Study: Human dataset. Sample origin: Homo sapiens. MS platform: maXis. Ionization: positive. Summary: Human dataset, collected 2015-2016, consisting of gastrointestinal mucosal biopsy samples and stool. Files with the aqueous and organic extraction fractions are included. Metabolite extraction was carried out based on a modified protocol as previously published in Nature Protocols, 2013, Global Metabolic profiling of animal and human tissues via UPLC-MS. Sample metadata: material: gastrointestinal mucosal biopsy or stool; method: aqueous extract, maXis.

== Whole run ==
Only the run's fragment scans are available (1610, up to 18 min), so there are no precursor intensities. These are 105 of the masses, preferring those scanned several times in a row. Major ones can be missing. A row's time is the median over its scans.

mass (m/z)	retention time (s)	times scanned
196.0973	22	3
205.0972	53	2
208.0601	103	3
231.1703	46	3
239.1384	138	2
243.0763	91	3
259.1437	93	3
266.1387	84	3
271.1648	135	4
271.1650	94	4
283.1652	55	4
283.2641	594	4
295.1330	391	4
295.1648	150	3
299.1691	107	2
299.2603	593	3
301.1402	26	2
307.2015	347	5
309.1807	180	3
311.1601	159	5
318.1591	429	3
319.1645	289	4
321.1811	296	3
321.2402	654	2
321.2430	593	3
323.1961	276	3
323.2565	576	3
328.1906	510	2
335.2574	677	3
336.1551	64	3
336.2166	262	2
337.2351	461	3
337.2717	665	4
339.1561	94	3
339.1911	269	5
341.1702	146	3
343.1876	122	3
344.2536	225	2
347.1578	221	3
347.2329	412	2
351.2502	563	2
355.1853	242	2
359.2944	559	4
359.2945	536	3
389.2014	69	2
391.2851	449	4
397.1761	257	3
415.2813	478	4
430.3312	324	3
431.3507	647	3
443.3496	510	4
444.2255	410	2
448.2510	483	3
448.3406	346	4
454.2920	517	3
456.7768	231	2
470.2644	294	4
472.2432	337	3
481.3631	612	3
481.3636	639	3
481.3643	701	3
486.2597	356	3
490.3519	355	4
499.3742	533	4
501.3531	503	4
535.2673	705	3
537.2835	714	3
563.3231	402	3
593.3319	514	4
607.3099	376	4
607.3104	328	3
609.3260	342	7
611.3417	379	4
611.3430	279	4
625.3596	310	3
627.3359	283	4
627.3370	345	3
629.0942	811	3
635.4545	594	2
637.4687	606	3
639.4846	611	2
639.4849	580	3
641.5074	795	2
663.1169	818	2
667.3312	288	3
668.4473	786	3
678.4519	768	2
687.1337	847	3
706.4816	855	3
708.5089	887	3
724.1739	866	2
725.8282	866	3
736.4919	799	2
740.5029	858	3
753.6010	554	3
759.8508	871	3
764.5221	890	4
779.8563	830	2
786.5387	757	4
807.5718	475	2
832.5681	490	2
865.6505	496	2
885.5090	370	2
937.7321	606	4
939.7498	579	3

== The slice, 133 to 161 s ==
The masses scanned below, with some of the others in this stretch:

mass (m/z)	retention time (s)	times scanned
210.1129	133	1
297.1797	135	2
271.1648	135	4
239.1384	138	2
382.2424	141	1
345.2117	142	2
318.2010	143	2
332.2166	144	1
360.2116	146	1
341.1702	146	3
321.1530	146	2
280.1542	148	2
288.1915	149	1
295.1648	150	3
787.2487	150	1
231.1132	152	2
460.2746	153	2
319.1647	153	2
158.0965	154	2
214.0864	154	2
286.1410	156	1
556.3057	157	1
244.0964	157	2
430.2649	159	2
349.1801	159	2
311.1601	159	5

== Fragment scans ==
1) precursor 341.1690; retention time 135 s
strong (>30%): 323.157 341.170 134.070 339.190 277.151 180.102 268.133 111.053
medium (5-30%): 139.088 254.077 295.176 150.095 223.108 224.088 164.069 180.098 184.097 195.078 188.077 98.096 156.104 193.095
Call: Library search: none. No confident formula. Losses from the precursor: H2O to 323.157. Low-mass fragments fit 134.070 C7H8N3+, 98.096 C6H12N+.

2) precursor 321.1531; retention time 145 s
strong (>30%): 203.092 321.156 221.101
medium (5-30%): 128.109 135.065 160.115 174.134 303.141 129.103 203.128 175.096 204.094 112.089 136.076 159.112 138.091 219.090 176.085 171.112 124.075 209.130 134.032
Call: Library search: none. No confident formula. Losses from the precursor: C6H10O4 to 175.096. Low-mass fragments fit 136.076 C8H10NO+.

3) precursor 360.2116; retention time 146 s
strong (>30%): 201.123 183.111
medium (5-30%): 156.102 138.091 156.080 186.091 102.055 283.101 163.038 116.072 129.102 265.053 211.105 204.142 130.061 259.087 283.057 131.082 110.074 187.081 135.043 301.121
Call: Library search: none. No confident formula. Low-mass fragments fit 156.102 C8H14NO2+, 156.080 C11H10N+, 102.055 C4H8NO2+.

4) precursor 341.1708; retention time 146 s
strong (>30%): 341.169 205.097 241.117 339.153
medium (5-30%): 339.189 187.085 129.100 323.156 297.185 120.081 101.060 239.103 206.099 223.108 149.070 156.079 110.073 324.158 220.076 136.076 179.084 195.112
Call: Ion C16H25N2O6+, likely [M+H]+ of C16H24N2O6; structure open. A better scan would help confirm this. (p = 0.81).
Peak formulas, by exact mass:
  341.169 C16H25N2O6+ (precursor)
  241.117 C11H17N2O4+
  239.103 C11H15N2O4+
  223.108 C11H15N2O3+
  205.097 C11H13N2O2+
  195.112 C10H15N2O2+
  179.084 C14H11+
  149.070 C8H9N2O+
  136.076 C8H10NO+
  120.081 C8H10N+
  101.060 C5H9O2+

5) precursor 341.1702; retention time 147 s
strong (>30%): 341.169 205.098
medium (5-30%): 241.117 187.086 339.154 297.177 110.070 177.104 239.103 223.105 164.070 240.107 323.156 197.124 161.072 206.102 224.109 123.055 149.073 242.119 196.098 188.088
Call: Best ion formula, uncertain: C16H25N2O6+.

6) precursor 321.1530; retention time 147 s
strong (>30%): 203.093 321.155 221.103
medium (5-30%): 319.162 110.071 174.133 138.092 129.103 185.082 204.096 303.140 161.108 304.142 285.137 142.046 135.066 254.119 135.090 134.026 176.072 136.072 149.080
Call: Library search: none. No confident formula. Low-mass fragments fit 138.092 C8H12NO+, 129.103 C6H13N2O+.

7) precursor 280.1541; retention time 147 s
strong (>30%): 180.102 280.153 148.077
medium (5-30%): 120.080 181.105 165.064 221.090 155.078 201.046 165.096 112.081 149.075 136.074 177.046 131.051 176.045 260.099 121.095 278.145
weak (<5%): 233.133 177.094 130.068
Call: Composition C15H22NO4+; not identified further. (p = 0.95).
Peak formulas, by exact mass:
  280.153 C15H22NO4+ (precursor)
  180.102 C10H14NO2+
  148.077 C9H10NO+

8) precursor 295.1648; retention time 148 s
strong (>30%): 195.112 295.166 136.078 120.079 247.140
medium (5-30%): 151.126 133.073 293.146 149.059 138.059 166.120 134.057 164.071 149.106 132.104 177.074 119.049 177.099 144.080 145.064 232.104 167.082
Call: Ion C15H23N2O4+, likely [M+H]+ of C15H22N2O4; structure open.

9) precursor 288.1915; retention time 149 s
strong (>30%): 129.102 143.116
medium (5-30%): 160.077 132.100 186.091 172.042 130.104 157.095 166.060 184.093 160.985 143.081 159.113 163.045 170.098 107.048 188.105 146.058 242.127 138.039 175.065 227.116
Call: Best ion formula, uncertain: C13H26N3O4+. A better scan would help confirm this. Some main peaks are unassigned, so the spectrum may be mixed.

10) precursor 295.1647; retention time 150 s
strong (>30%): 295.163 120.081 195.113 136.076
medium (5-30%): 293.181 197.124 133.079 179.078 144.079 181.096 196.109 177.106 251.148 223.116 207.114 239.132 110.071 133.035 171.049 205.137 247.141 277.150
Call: Ion C15H23N2O4+, likely [M+H]+ of C15H22N2O4; structure open.

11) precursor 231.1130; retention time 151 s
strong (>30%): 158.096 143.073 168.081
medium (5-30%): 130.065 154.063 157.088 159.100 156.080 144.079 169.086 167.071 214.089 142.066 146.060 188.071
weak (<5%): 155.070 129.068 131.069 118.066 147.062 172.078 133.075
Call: Putatively Tetrahydroharman-3-carboxylic acid (C13H14N2O2, [M+H]+): CC1NC(C(=O)O)Cc2c1[nH]c1ccccc21.
Peak formulas, by exact mass:
  188.071 C11H10NO2+ (loss of C2H5N)
  168.081 C12H10N+ (loss of CH5NO2)
  158.096 C11H12N+ (loss of C2H3NO2)
  157.088 C11H11N+•
  156.080 C11H10N+ (loss of C2H5NO2)
  146.060 C9H8NO+ (loss of C4H7NO)
  143.073 C10H9N+•
  130.065 C9H8N+ indolylmethyl (quinolinium)
  118.066 C8H8N+

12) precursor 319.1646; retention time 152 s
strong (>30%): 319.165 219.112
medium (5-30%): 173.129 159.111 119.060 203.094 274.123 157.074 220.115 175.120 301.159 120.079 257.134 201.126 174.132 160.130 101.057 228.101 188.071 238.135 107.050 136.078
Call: Best ion formula, uncertain: C17H23N2O4+. (p = 0.59).
Peak formulas, by exact mass:
  319.165 C17H23N2O4+ (precursor)
  228.101 C14H14NO2+ (loss of C3H9NO2)
  219.112 C12H15N2O2+
  203.094 C12H13NO2+•
  201.126 C14H17O+
  188.071 C11H10NO2+
  173.129 C8H17N2O2+
  119.060 C7H7N2+

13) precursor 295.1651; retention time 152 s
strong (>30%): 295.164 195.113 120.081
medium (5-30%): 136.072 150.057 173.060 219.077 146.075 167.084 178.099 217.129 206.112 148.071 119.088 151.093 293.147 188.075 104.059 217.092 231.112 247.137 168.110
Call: Best ion formula, uncertain: C15H23N2O4+.

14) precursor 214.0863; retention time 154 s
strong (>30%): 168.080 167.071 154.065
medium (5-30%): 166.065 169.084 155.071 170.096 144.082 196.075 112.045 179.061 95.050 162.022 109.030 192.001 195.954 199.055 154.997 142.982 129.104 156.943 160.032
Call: Elutes with scan 11, and together they fit one molecule, C13H14N2O2, as [M+H]+ there and [M+H-NH3]+ here. That would make the ion C13H12NO2+.

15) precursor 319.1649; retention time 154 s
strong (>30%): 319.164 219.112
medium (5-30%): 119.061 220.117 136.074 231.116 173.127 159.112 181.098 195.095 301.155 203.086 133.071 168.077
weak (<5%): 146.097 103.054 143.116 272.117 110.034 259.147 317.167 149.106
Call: Ion C17H23N2O4+, likely [M+H]+ of C17H22N2O4; structure open. (p = 0.80).
Peak formulas, by exact mass:
  319.164 C17H23N2O4+ (precursor)
  301.155 C17H21N2O3+ (loss of H2O)
  219.112 C12H15N2O2+
  203.086 C16H11+
  181.098 C9H13N2O2+
  173.127 C8H17N2O2+
  146.097 C10H12N+
  119.061 C7H7N2+
  103.054 C8H7+

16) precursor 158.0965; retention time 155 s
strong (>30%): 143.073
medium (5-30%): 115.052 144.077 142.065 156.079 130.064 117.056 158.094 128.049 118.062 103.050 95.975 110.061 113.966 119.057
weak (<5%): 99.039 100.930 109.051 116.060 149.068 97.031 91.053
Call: Ion C11H12N+, likely [M+H]+ of C11H11N; structure open. A better scan would help confirm this. (p = 0.89).
Peak formulas, by exact mass:
  143.073 C10H9N+•
  142.065 C10H8N+ (loss of CH4)
  130.064 C9H8N+ (loss of C2H4)
  128.049 C9H6N+ (loss of C2H6)
Ranked candidates for C11H11N [M+H]+:
  2,6-Dimethylquinoline, Cc1ccc2nc(C)ccc2c1: 23%
  something else: 77%

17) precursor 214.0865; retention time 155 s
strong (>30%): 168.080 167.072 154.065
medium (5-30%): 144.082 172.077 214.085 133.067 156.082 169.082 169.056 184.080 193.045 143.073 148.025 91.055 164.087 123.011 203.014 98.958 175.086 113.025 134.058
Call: Elutes with scan 11, and together they fit one molecule, C13H14N2O2, as [M+H]+ there and [M+H-NH3]+ here. So this ion is probably C13H12NO2+.
Peak formulas, by exact mass:
  214.085 C13H12NO2+ (precursor)
  168.080 C12H10N+ (loss of CH2O2)
  154.065 C11H8N+ (loss of C2H4O2)
  144.082 C10H10N+ (loss of C3H2O2)
  91.055 C7H7+

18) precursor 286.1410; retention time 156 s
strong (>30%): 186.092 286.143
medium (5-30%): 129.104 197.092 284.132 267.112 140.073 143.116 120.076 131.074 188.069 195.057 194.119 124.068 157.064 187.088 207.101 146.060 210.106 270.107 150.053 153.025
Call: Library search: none. No confident formula.

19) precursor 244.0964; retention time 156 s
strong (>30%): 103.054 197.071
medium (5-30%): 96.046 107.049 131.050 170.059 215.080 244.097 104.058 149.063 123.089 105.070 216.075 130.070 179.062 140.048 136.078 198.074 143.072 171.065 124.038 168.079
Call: Ion C14H14NO3+, likely [M+H]+ of C14H13NO3; structure open. (p = 0.79).
Peak formulas, by exact mass:
  244.097 C14H14NO3+ (precursor)
  170.059 C11H8NO+ (loss of C3H6O2)
  131.050 C9H7O+
  107.049 C7H7O+
  105.070 C8H9+
  103.054 C8H7+

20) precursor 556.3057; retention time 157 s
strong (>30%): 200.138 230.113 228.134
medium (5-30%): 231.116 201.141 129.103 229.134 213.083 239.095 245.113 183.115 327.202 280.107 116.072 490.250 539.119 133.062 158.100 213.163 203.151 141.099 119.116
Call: Best ion formula, uncertain: C24H42N7O8+. A better scan would help confirm this. (p = 0.66).
Peak formulas, by exact mass:
  280.107 C16H14N3O2+
  239.095 C15H13NO2+•
  230.113 C9H16N3O4+
  229.134 C14H17N2O+
  228.134 C10H18N3O3+
  213.163 C16H21+
  213.083 C4H13N4O6+
  203.151 C8H19N4O2+
  133.062 C4H9N2O3+
  129.103 C6H13N2O+
Ranked candidates for C24H41N7O8 [M+H]+:
  CCC(C)C(NC(=O)C(N)CC(N)=O)C(=O)NC(C(=O)N1CCCC1C(=O)NC(CC(N)=O)C(=O)O)C(C)C (in silico): 9%
  CC(C)CC(NC(=O)C(N)CC(N)=O)C(=O)NC(C(=O)N1CCCC1C(=O)NC(CC(N)=O)C(=O)O)C(C)C (in silico): 3%
  CC(NC(=O)CN)C(=O)NC(C(=O)NC(C(=O)N1CCCC1C(=O)NC(CC(N)=O)C(=O)O)C(C)C)C(C)C: 3%
  something else: 85%

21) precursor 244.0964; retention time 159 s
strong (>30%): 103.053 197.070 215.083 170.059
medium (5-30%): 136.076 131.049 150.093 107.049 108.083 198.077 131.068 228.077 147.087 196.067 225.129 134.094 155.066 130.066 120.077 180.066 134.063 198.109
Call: Best ion formula, uncertain: C14H14NO3+. Some main peaks are unassigned, so the spectrum may be mixed.

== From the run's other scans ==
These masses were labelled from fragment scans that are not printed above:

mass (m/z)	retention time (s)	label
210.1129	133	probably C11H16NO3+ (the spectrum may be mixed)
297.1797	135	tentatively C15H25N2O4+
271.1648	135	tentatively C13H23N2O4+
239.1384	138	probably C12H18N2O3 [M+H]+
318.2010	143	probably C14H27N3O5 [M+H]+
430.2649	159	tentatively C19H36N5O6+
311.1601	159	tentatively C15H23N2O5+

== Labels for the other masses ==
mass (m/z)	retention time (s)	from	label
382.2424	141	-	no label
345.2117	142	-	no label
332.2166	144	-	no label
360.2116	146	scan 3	no label
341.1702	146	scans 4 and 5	probably C16H24N2O6 [M+H]+
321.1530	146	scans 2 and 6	no label
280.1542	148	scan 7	C15H22NO4+
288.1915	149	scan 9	tentatively C13H26N3O4+ (the spectrum may be mixed)
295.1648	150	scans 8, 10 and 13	probably C15H22N2O4 [M+H]+
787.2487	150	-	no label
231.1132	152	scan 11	putatively Tetrahydroharman-3-carboxylic acid, C13H14N2O2 [M+H]+
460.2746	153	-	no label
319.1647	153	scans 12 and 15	probably C17H22N2O4 [M+H]+
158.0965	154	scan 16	probably C11H11N [M+H]+
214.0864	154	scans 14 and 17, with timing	probably [M+H-NH3]+ of the molecule that gives 231.1132 (putatively Tetrahydroharman-3-carboxylic acid)
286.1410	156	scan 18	no label
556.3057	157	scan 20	tentatively C24H42N7O8+
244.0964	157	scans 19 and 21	probably C14H13NO3 [M+H]+
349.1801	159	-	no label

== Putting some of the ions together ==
- At 152 s, 2 masses probably come from one molecule, putatively Tetrahydroharman-3-carboxylic acid (C13H14N2O2): 231.1132 [M+H]+ and 214.0864 [M+H-NH3]+.